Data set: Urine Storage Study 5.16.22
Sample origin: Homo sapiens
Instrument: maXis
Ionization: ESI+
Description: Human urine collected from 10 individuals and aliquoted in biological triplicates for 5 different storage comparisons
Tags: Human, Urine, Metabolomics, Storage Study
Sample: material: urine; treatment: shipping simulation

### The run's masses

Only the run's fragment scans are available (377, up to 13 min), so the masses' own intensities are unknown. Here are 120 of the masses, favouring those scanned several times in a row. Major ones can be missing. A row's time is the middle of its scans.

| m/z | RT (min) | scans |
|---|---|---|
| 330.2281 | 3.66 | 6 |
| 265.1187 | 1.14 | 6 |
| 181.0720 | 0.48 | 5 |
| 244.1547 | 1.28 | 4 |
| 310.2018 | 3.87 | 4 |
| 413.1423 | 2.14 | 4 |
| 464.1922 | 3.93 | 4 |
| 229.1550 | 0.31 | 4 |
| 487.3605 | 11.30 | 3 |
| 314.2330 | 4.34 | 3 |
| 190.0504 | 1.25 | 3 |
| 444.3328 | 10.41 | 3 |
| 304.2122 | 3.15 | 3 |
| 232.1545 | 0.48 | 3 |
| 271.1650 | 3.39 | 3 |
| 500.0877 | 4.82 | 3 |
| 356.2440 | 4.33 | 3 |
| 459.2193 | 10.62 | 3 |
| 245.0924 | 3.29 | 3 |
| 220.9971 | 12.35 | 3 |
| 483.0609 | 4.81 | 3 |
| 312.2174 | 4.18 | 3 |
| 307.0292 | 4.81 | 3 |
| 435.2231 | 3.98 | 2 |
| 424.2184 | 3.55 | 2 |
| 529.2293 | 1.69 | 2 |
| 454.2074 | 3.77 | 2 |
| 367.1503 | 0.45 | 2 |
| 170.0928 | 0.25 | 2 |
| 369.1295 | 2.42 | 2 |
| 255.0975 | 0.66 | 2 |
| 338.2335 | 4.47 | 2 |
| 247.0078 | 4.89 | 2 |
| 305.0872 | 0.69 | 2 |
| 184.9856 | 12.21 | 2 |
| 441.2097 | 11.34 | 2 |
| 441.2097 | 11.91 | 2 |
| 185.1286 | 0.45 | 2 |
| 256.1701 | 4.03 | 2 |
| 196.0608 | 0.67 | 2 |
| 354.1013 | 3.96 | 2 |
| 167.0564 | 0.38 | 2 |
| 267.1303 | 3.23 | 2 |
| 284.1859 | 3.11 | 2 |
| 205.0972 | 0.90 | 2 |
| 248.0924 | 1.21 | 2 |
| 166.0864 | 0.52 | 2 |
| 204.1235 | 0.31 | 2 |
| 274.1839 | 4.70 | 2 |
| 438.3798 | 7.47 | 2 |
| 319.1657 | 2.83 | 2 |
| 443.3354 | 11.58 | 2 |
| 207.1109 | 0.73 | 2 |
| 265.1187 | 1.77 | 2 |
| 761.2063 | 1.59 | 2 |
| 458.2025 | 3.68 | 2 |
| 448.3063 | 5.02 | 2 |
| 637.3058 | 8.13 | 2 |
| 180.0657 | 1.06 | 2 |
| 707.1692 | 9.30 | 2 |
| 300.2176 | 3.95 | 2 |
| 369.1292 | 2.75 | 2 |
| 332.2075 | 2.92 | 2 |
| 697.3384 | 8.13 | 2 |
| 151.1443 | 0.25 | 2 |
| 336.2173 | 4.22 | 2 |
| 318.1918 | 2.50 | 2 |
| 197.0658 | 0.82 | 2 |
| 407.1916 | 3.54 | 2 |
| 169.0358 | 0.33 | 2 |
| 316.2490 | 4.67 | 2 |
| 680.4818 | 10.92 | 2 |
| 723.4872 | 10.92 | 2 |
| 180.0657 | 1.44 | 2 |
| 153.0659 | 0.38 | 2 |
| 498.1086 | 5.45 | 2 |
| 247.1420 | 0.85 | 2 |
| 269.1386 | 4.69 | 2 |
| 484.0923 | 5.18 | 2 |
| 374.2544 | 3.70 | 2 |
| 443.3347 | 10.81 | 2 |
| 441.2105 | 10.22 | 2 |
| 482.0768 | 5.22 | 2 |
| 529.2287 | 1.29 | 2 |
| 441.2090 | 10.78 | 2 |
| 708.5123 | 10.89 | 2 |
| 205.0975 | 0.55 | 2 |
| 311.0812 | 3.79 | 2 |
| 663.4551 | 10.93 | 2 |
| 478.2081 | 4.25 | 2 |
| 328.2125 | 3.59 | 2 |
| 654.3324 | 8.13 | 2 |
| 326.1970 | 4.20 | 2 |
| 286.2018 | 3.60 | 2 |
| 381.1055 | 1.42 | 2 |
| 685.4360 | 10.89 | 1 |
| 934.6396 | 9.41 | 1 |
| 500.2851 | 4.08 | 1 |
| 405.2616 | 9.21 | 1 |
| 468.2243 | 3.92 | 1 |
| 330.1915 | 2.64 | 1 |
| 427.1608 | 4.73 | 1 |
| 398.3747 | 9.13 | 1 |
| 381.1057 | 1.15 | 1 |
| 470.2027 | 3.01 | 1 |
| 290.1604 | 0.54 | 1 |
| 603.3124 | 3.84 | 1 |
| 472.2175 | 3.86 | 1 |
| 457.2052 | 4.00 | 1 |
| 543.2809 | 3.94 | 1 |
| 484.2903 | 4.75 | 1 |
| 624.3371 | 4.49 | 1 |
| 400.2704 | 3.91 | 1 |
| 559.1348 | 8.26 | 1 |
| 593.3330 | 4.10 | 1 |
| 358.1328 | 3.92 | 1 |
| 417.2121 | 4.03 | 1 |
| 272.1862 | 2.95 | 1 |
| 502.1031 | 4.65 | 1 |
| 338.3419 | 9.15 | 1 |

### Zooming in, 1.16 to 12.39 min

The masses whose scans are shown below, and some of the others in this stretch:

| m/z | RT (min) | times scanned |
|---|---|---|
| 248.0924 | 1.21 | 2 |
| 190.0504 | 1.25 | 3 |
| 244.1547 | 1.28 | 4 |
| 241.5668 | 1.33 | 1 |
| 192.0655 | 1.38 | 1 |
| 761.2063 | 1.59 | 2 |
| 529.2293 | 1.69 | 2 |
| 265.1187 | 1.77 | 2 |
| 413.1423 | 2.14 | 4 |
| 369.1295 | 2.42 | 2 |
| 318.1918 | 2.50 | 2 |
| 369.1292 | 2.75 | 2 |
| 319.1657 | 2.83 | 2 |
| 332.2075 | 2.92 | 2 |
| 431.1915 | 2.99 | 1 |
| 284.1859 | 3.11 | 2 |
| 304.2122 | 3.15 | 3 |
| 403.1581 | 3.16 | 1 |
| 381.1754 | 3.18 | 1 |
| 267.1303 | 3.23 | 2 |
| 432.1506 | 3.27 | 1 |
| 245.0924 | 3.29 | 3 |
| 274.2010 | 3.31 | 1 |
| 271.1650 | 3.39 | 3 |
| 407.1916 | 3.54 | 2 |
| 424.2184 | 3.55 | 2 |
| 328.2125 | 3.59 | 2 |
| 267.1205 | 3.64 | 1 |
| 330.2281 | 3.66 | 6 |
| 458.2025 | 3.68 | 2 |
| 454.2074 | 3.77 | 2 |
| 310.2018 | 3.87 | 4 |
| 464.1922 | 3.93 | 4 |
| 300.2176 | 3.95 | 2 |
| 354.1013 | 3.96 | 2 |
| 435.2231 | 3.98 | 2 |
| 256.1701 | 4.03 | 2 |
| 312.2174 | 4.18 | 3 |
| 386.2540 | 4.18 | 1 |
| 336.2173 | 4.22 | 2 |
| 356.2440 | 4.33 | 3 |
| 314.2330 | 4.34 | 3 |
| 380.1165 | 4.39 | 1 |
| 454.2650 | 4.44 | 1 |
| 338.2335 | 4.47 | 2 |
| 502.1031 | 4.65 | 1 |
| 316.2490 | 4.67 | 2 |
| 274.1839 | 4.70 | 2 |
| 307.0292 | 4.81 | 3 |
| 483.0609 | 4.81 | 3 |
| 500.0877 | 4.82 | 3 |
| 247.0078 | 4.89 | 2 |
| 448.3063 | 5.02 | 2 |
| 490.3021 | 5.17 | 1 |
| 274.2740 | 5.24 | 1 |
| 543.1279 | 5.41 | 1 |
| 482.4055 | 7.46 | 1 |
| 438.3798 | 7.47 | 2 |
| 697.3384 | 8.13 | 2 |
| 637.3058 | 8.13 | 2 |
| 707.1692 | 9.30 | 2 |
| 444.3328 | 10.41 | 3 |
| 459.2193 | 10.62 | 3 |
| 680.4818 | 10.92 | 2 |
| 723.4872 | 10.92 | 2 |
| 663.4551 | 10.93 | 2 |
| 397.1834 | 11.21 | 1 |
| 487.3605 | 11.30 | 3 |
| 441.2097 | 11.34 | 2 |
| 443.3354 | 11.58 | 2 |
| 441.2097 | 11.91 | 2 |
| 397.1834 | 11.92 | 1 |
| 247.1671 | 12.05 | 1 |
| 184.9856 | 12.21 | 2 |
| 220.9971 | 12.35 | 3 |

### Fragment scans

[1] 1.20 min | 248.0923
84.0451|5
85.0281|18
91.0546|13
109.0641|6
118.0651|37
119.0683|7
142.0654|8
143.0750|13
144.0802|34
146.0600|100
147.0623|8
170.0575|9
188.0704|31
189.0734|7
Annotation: C13H14NO4+; most likely C13H13NO4 as [M+H]+. No structure assigned. Confidence 0.81.
Peak formulas, by exact mass: m/z 188.0704 C11H10NO2+ (loss of C2H4O2); m/z 146.0600 C9H8NO+; m/z 144.0802 C10H10N+; m/z 142.0654 C10H8N+; m/z 118.0651 C8H8N+; m/z 109.0641 C7H9O+; m/z 91.0546 C7H7+; m/z 85.0281 C4H5O2+; m/z 84.0451 C4H6NO+

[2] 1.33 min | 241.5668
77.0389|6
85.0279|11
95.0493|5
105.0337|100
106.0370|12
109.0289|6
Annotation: No annotation.

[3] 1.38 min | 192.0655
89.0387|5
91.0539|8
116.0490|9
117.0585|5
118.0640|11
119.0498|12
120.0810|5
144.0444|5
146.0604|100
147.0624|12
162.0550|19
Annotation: C10H10NO3+; most likely C10H9NO3 as [M+H]+. No structure assigned. Confidence 0.99.
Peak formulas, by exact mass: m/z 162.0550 C9H8NO2+ (loss of CH2O); m/z 146.0604 C9H8NO+ (loss of CH2O2); m/z 144.0444 C9H6NO+ (loss of CH4O2); m/z 120.0810 C8H10N+ (loss of C2O3); m/z 119.0498 C8H7O+ (loss of C2H3NO2); m/z 116.0490 C8H6N+ (loss of C2H4O3); m/z 91.0539 C7H7+; m/z 89.0387 C7H5+

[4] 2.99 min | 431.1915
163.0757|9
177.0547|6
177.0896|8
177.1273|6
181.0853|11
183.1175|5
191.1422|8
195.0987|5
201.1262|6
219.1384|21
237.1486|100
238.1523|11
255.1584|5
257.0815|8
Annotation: The ion is C20H31O10+. Confidence 0.94.
Peak formulas, by exact mass: m/z 255.1584 C14H23O4+; m/z 237.1486 C14H21O3+; m/z 219.1384 C14H19O2+; m/z 191.1422 C13H19O+; m/z 183.1175 C14H15+; m/z 181.0853 C10H13O3+; m/z 177.1273 C12H17O+; m/z 177.0547 C10H9O3+; m/z 163.0757 C10H11O2+

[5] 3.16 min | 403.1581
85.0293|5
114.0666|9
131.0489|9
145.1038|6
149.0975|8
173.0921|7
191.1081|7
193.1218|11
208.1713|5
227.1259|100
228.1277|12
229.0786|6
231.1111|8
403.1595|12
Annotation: C16H28NaO10+; most likely C16H28O10 as [M+Na]+. No structure assigned. Another ion of the same compound would help confirm this. Confidence 0.91.
Peak formulas, by exact mass: m/z 403.1595 C16H28NaO10+ precursor; m/z 227.1259 C10H20NaO4+; m/z 193.1218 C12H17O2+; m/z 131.0489 C9H7O+; m/z 85.0293 C4H5O2+

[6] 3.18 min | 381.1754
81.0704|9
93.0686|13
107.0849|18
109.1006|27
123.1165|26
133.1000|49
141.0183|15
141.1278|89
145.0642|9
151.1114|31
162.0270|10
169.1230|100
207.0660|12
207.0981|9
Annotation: Elutes with scan 5, and the two masses fit one molecule, C16H28O10, as [M+Na]+ there and [M+H]+ here. The ion is then C16H29O10+.
Peak formulas, by exact mass: m/z 207.0660 C11H11O4+; m/z 169.1230 C10H17O2+; m/z 151.1114 C10H15O+; m/z 145.0642 C10H9O+; m/z 141.1278 C9H17O+; m/z 141.0183 C6H5O4+; m/z 123.1165 C9H15+; m/z 109.1006 C8H13+; m/z 107.0849 C8H11+; m/z 81.0704 C6H9+

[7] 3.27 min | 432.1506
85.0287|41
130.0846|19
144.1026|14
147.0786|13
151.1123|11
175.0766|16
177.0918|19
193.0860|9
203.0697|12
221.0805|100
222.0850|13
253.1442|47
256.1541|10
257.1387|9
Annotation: C18H26NO11+; most likely C18H22O11 as [M+NH4]+. No structure assigned. Confidence 0.97.
Peak formulas, by exact mass: m/z 257.1387 C13H21O5+; m/z 256.1541 C13H22NO4+; m/z 253.1442 C14H21O4+; m/z 221.0805 C12H13O4+; m/z 203.0697 C12H11O3+; m/z 193.0860 C11H13O3+; m/z 177.0918 C11H13O2+; m/z 151.1123 C10H15O+; m/z 85.0287 C4H5O2+

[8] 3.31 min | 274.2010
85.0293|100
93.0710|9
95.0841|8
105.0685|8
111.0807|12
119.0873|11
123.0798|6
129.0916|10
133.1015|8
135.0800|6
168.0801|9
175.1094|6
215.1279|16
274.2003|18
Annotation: Tentative composition C14H28NO4+. Confidence 0.75.
Peak formulas, by exact mass: m/z 274.2003 C14H28NO4+ precursor; m/z 215.1279 C11H19O4+ (loss of C3H9N); m/z 135.0800 C9H11O+; m/z 133.1015 C10H13+; m/z 129.0916 C7H13O2+; m/z 123.0798 C8H11O+; m/z 111.0807 C7H11O+; m/z 85.0293 C4H5O2+

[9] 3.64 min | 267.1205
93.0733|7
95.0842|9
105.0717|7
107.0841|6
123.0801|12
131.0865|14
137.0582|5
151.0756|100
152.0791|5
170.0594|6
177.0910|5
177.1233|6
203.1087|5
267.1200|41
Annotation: C12H20NaO5+; most likely C12H20O5 as [M+Na]+. No structure assigned. Another ion of the same compound would help confirm this. Confidence 0.90.
Peak formulas, by exact mass: m/z 267.1200 C12H20NaO5+ precursor; m/z 177.0910 C11H13O2+; m/z 151.0756 C9H11O2+; m/z 137.0582 C6H10NaO2+; m/z 131.0865 C10H11+; m/z 123.0801 C8H11O+

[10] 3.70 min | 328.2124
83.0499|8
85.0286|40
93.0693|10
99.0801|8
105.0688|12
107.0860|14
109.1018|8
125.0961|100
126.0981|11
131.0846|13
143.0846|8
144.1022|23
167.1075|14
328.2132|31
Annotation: The ion is C17H30NO5+. Confidence 0.99.
Peak formulas, by exact mass: m/z 328.2132 C17H30NO5+ precursor; m/z 167.1075 C10H15O2+; m/z 144.1022 C7H14NO2+; m/z 143.0846 C11H11+; m/z 131.0846 C10H11+; m/z 125.0961 C8H13O+; m/z 109.1018 C8H13+; m/z 107.0860 C8H11+; m/z 99.0801 C6H11O+; m/z 93.0693 C7H9+; m/z 85.0286 C4H5O2+; m/z 83.0499 C5H7O+

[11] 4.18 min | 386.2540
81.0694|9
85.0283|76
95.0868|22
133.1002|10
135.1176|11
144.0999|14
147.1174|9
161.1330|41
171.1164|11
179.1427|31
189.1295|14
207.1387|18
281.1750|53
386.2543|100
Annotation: The ion is C20H36NO6+. Confidence 1.00. Likely class: Fatty Acyls.
Peak formulas, by exact mass: m/z 386.2543 C20H36NO6+ precursor; m/z 281.1750 C16H25O4+; m/z 207.1387 C13H19O2+; m/z 179.1427 C12H19O+; m/z 171.1164 C13H15+; m/z 161.1330 C12H17+; m/z 147.1174 C11H15+; m/z 135.1176 C10H15+; m/z 133.1002 C10H13+; m/z 85.0283 C4H5O2+; m/z 81.0694 C6H9+

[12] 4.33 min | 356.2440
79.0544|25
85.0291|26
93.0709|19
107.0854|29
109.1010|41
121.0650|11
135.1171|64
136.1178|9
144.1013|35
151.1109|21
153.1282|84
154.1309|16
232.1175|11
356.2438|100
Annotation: The ion is C19H34NO5+. Confidence 0.99.
Peak formulas, by exact mass: m/z 356.2438 C19H34NO5+ precursor; m/z 232.1175 C10H18NO5+; m/z 153.1282 C10H17O+; m/z 151.1109 C10H15O+; m/z 144.1013 C7H14NO2+; m/z 135.1171 C10H15+; m/z 121.0650 C8H9O+; m/z 109.1010 C8H13+; m/z 107.0854 C8H11+; m/z 93.0709 C7H9+; m/z 85.0291 C4H5O2+; m/z 79.0544 C6H7+

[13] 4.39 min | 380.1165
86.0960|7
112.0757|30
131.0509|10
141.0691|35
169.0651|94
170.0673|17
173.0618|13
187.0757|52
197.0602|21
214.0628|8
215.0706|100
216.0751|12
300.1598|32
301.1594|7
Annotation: C18H22NO6S+; most likely C18H21NO6S as [M+H]+. No structure assigned. Confidence 0.93.
Peak formulas, by exact mass: m/z 300.1598 C18H22NO3+ (loss of SO3); m/z 215.0706 C13H11O3+; m/z 197.0602 C13H9O2+; m/z 187.0757 C12H11O2+; m/z 169.0651 C12H9O+; m/z 141.0691 C11H9+; m/z 112.0757 C6H10NO+; m/z 86.0960 C5H12N+

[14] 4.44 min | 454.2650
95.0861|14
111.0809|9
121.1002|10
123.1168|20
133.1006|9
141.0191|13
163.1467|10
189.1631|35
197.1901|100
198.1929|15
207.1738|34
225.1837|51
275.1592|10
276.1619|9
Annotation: C20H40NO10+; most likely C20H36O10 as [M+NH4]+. No structure assigned. Confidence 0.96.
Peak formulas, by exact mass: m/z 207.1738 C14H23O+; m/z 197.1901 C13H25O+; m/z 189.1631 C14H21+; m/z 141.0191 C6H5O4+; m/z 133.1006 C10H13+; m/z 123.1168 C9H15+; m/z 121.1002 C9H13+; m/z 111.0809 C7H11O+; m/z 95.0861 C7H11+

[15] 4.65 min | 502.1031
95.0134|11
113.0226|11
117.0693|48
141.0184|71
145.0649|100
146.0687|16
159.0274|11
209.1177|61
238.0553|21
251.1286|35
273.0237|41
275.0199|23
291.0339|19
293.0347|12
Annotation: The ion is C22H26Cl2NO8+. Confidence 0.92.
Peak formulas, by exact mass: m/z 293.0347 C12H15Cl2O4+; m/z 291.0339 C16H13Cl2O+; m/z 275.0199 C10H10ClNO6+•; m/z 273.0237 C16H11Cl2+; m/z 251.1286 C14H19O4+; m/z 238.0553 C7H12NO8+; m/z 209.1177 C12H17O3+; m/z 145.0649 C10H9O+; m/z 141.0184 C6H5O4+; m/z 117.0693 C9H9+; m/z 113.0226 C5H5O3+; m/z 95.0134 C5H3O2+

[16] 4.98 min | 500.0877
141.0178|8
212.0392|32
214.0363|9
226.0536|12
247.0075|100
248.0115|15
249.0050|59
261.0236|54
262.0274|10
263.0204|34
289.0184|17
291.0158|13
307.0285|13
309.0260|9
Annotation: The ion is C22H24Cl2NO8+. Confidence 0.91.
Peak formulas, by exact mass: m/z 307.0285 C16H13Cl2O2+; m/z 289.0184 C16H11Cl2O+; m/z 261.0236 C15H11Cl2+; m/z 247.0075 C14H9Cl2+; m/z 226.0536 C15H11Cl+•; m/z 212.0392 C5H10NO8+; m/z 141.0178 C6H5O4+

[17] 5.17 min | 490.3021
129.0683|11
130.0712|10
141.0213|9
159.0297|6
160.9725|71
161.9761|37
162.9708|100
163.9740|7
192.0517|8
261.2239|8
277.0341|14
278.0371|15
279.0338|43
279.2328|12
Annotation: The ion is C24H44NO9+. This scan alone may not settle the call. Some main peaks are unassigned, so the spectrum may be mixed.

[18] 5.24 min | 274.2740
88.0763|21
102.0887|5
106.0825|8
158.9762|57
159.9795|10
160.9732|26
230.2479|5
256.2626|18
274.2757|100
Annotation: The ion is C16H36NO2+.

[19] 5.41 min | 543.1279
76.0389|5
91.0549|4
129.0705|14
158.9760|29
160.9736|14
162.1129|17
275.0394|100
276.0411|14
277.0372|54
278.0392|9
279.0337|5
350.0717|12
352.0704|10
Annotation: Low-mass fragments fit 162.1129 C7H16NO3+, 129.0705 C10H9+, 76.0389 C2H6NO2+.

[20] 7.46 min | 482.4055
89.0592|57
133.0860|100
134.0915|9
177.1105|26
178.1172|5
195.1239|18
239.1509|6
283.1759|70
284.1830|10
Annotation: C25H56NO7+; most likely C25H52O7 as [M+NH4]+. No structure assigned. Confidence 0.91.
Peak formulas, by exact mass: m/z 283.1759 C12H27O7+
Structure candidates for C25H52O7 [M+NH4]+, most likely first: 0.28 CCCCCCCCCCCCCOCCOCCOCCOCCOCCOCCO; 0.06 CCCCCCCCCCCC(C)OCCOCCOCCOCCOCCOCCO (in silico); 0.66 other

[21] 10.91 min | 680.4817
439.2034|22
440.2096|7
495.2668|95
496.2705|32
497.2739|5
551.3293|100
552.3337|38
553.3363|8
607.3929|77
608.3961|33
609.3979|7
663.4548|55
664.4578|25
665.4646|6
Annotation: [M+NH4]+ of C42H63O4P, probably Tris(2,4-di-tert-butylphenyl)phosphate, CC(C)(C)c1ccc(OP(=O)(Oc2ccc(C(C)(C)C)cc2C(C)(C)C)Oc2ccc(C(C)(C)C)cc2C(C)(C)C)c(C(C)(C)C)c1. Confidence 0.80.
Peak formulas, by exact mass: m/z 663.4548 C42H64O4P+ (loss of NH3); m/z 607.3929 C38H56O4P+ (loss of C4H11N); m/z 551.3293 C34H48O4P+; m/z 495.2668 C30H40O4P+; m/z 439.2034 C26H32O4P+
Structure candidates for C42H63O4P [M+NH4]+, most likely first: 0.80 Tris(2,4-di-tert-butylphenyl)phosphate, CC(C)(C)c1ccc(OP(=O)(Oc2ccc(C(C)(C)C)cc2C(C)(C)C)Oc2ccc(C(C)(C)C)cc2C(C)(C)C)c(C(C)(C)C)c1; 0.20 other

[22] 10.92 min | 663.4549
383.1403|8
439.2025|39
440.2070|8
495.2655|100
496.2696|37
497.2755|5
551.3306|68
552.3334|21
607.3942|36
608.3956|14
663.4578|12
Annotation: Appears at about the same time as scan 21, and the two masses fit one molecule, C42H63O4P, as [M+NH4]+ there and [M+H]+ here. [M+H]+ of Tris(2,4-di-tert-butylphenyl)phosphate (C42H63O4P); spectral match. C(C)(C)(C)c1cc(C(C)(C)C)ccc1OP(=O)(Oc1ccc(C(C)(C)C)cc1C(C)(C)C)Oc1ccc(C(C)(C)C)cc1C(C)(C)C A positional isomer or stereoisomer could give the same spectrum.
Peak formulas, by exact mass: m/z 663.4578 C42H64O4P+ precursor; m/z 551.3306 C34H48O4P+; m/z 495.2655 C30H40O4P+; m/z 439.2025 C26H32O4P+; m/z 383.1403 C22H24O4P+

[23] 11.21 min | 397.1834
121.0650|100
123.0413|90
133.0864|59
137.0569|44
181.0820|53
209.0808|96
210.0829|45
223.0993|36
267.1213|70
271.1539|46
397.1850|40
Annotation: C18H30NaO8+; most likely C18H30O8 as [M+Na]+. No structure assigned. This scan alone may not settle the call. Confidence 0.88.
Peak formulas, by exact mass: m/z 397.1850 C18H30NaO8+ precursor; m/z 271.1539 C14H23O5+; m/z 267.1213 C12H20NaO5+; m/z 209.0808 C11H13O4+; m/z 137.0569 C6H10NaO2+; m/z 133.0864 C6H13O3+; m/z 123.0413 C5H8NaO2+; m/z 121.0650 C8H9O+

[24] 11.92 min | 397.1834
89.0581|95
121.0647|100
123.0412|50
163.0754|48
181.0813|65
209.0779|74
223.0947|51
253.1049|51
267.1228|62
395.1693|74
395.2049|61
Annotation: C18H30NaO8+; most likely C18H30O8 as [M+Na]+. No structure assigned. This scan alone may not settle the call. Confidence 0.86.
Peak formulas, by exact mass: m/z 267.1228 C14H19O5+; m/z 253.1049 C11H18NaO5+; m/z 223.0947 C10H16NaO4+; m/z 209.0779 C9H14NaO4+; m/z 163.0754 C10H11O2+; m/z 123.0412 C5H8NaO2+; m/z 121.0647 C8H9O+

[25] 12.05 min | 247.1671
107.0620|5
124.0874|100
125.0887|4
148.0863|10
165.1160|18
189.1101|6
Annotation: Tentative composition C12H19N6+. Confidence 0.74.
Peak formulas, by exact mass: m/z 148.0863 C8H10N3+ (loss of C4H9N3); m/z 124.0874 C6H10N3+

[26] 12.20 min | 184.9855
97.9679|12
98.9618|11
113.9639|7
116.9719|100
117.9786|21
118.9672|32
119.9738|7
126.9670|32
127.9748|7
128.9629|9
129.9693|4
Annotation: Likely inorganic or metal-containing ion. Confidence 0.80.

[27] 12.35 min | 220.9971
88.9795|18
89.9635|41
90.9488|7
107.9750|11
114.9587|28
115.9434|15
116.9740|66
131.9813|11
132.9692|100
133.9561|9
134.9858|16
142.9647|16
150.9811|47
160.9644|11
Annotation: Likely inorganic or metal-containing ion. Confidence 0.80.

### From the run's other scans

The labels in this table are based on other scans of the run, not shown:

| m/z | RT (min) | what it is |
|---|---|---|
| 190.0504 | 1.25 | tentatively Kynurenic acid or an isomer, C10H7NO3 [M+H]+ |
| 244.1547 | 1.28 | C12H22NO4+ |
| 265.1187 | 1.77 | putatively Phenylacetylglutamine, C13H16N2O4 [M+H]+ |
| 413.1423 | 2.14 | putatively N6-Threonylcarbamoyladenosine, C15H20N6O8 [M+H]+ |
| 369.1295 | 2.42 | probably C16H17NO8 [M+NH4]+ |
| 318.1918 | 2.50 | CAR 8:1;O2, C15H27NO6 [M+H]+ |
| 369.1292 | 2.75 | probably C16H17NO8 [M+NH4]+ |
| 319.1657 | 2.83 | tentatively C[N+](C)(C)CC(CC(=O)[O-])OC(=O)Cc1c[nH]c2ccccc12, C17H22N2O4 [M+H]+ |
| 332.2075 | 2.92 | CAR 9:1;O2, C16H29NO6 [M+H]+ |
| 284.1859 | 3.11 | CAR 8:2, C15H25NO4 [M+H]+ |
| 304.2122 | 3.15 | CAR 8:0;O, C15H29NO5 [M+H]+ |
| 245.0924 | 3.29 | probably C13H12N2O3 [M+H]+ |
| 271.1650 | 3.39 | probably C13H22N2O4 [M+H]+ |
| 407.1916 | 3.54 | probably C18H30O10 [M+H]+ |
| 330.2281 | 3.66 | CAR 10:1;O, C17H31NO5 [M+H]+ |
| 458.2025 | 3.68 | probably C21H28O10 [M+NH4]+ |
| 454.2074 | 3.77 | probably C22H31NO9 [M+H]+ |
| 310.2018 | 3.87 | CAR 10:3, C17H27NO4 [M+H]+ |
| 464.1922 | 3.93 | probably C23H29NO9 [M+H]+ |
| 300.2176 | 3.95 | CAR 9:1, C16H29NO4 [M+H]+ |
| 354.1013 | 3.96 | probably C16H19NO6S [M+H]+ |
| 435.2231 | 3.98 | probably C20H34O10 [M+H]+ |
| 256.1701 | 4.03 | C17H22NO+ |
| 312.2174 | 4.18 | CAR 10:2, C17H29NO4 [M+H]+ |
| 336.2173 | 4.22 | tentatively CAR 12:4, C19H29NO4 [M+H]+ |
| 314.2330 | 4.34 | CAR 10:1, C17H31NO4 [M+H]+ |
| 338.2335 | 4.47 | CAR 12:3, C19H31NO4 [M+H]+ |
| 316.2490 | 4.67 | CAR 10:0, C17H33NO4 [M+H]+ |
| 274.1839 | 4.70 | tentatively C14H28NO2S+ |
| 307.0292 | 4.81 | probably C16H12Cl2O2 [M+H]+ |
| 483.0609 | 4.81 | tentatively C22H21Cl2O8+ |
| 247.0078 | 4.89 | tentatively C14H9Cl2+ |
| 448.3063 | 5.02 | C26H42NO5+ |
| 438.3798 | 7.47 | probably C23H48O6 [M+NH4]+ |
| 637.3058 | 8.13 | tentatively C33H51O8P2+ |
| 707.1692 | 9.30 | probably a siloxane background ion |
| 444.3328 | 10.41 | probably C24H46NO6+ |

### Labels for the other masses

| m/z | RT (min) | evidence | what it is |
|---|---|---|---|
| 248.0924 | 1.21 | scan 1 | probably C13H13NO4 [M+H]+ |
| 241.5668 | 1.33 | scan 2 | unknown |
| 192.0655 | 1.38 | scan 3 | probably C10H9NO3 [M+H]+ |
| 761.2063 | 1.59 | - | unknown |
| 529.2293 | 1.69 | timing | probably [2M+H]+ of the molecule that gives 265.1187 (putatively Phenylacetylglutamine) |
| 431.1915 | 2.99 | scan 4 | C20H31O10+ |
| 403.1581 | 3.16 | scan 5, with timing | probably [M+Na]+ of the molecule that gives 381.1754 (C16H28O10) |
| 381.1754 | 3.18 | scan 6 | probably C16H28O10 [M+H]+ |
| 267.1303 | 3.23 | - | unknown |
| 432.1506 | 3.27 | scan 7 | probably C18H22O11 [M+NH4]+ |
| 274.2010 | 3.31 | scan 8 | tentatively C14H28NO4+ |
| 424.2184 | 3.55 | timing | probably [M+NH4]+ of the molecule that gives 407.1916 (C18H30O10) |
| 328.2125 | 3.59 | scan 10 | C17H30NO5+ |
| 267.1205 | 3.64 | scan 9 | probably C12H20O5 [M+Na]+ |
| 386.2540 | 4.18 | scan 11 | C20H36NO6+ |
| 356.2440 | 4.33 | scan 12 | C19H34NO5+ |
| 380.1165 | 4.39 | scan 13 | probably C18H21NO6S [M+H]+ |
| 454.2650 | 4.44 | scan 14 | probably C20H36O10 [M+NH4]+ |
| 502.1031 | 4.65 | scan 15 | C22H26Cl2NO8+ |
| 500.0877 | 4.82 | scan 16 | C22H24Cl2NO8+ |
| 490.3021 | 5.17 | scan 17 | probably C24H44NO9+ (the spectrum may be mixed) |
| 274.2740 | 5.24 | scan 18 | probably C16H36NO2+ |
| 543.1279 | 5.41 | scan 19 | unknown |
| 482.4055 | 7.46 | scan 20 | probably C25H52O7 [M+NH4]+ |
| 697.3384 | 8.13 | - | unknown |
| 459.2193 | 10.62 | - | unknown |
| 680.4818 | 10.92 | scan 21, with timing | probably [M+NH4]+ of the molecule that gives 663.4551 (putatively Tris(2,4-di-tert-butylphenyl)phosphate), usually a lab contaminant |
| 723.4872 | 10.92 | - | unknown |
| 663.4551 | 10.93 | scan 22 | putatively Tris(2,4-di-tert-butylphenyl)phosphate, C42H63O4P [M+H]+, usually a lab contaminant |
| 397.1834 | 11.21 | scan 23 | probably C18H30O8 [M+Na]+ |
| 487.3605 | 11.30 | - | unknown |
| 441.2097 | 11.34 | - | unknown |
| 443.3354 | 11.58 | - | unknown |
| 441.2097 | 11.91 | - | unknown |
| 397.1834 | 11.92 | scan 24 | probably C18H30O8 [M+Na]+ |
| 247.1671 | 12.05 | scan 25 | tentatively C12H19N6+ |
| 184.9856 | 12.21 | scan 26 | probably an inorganic or metal-containing ion |
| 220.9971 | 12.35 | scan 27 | probably an inorganic or metal-containing ion |

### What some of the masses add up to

- At 1.77 min, 2 masses probably come from one molecule, putatively Phenylacetylglutamine (C13H16N2O4): 265.1187 [M+H]+ and 529.2293 [2M+H]+.
- At 3.18 min, 2 masses probably come from one molecule, C16H28O10: 381.1754 [M+H]+ and 403.1581 [M+Na]+.
- At 3.54 min, 2 masses probably come from one molecule, C18H30O10: 407.1916 [M+H]+ and 424.2184 [M+NH4]+.
- At 10.93 min, 2 masses probably come from one molecule, putatively Tris(2,4-di-tert-butylphenyl)phosphate (C42H63O4P), usually a lab contaminant: 663.4551 [M+H]+ and 680.4818 [M+NH4]+.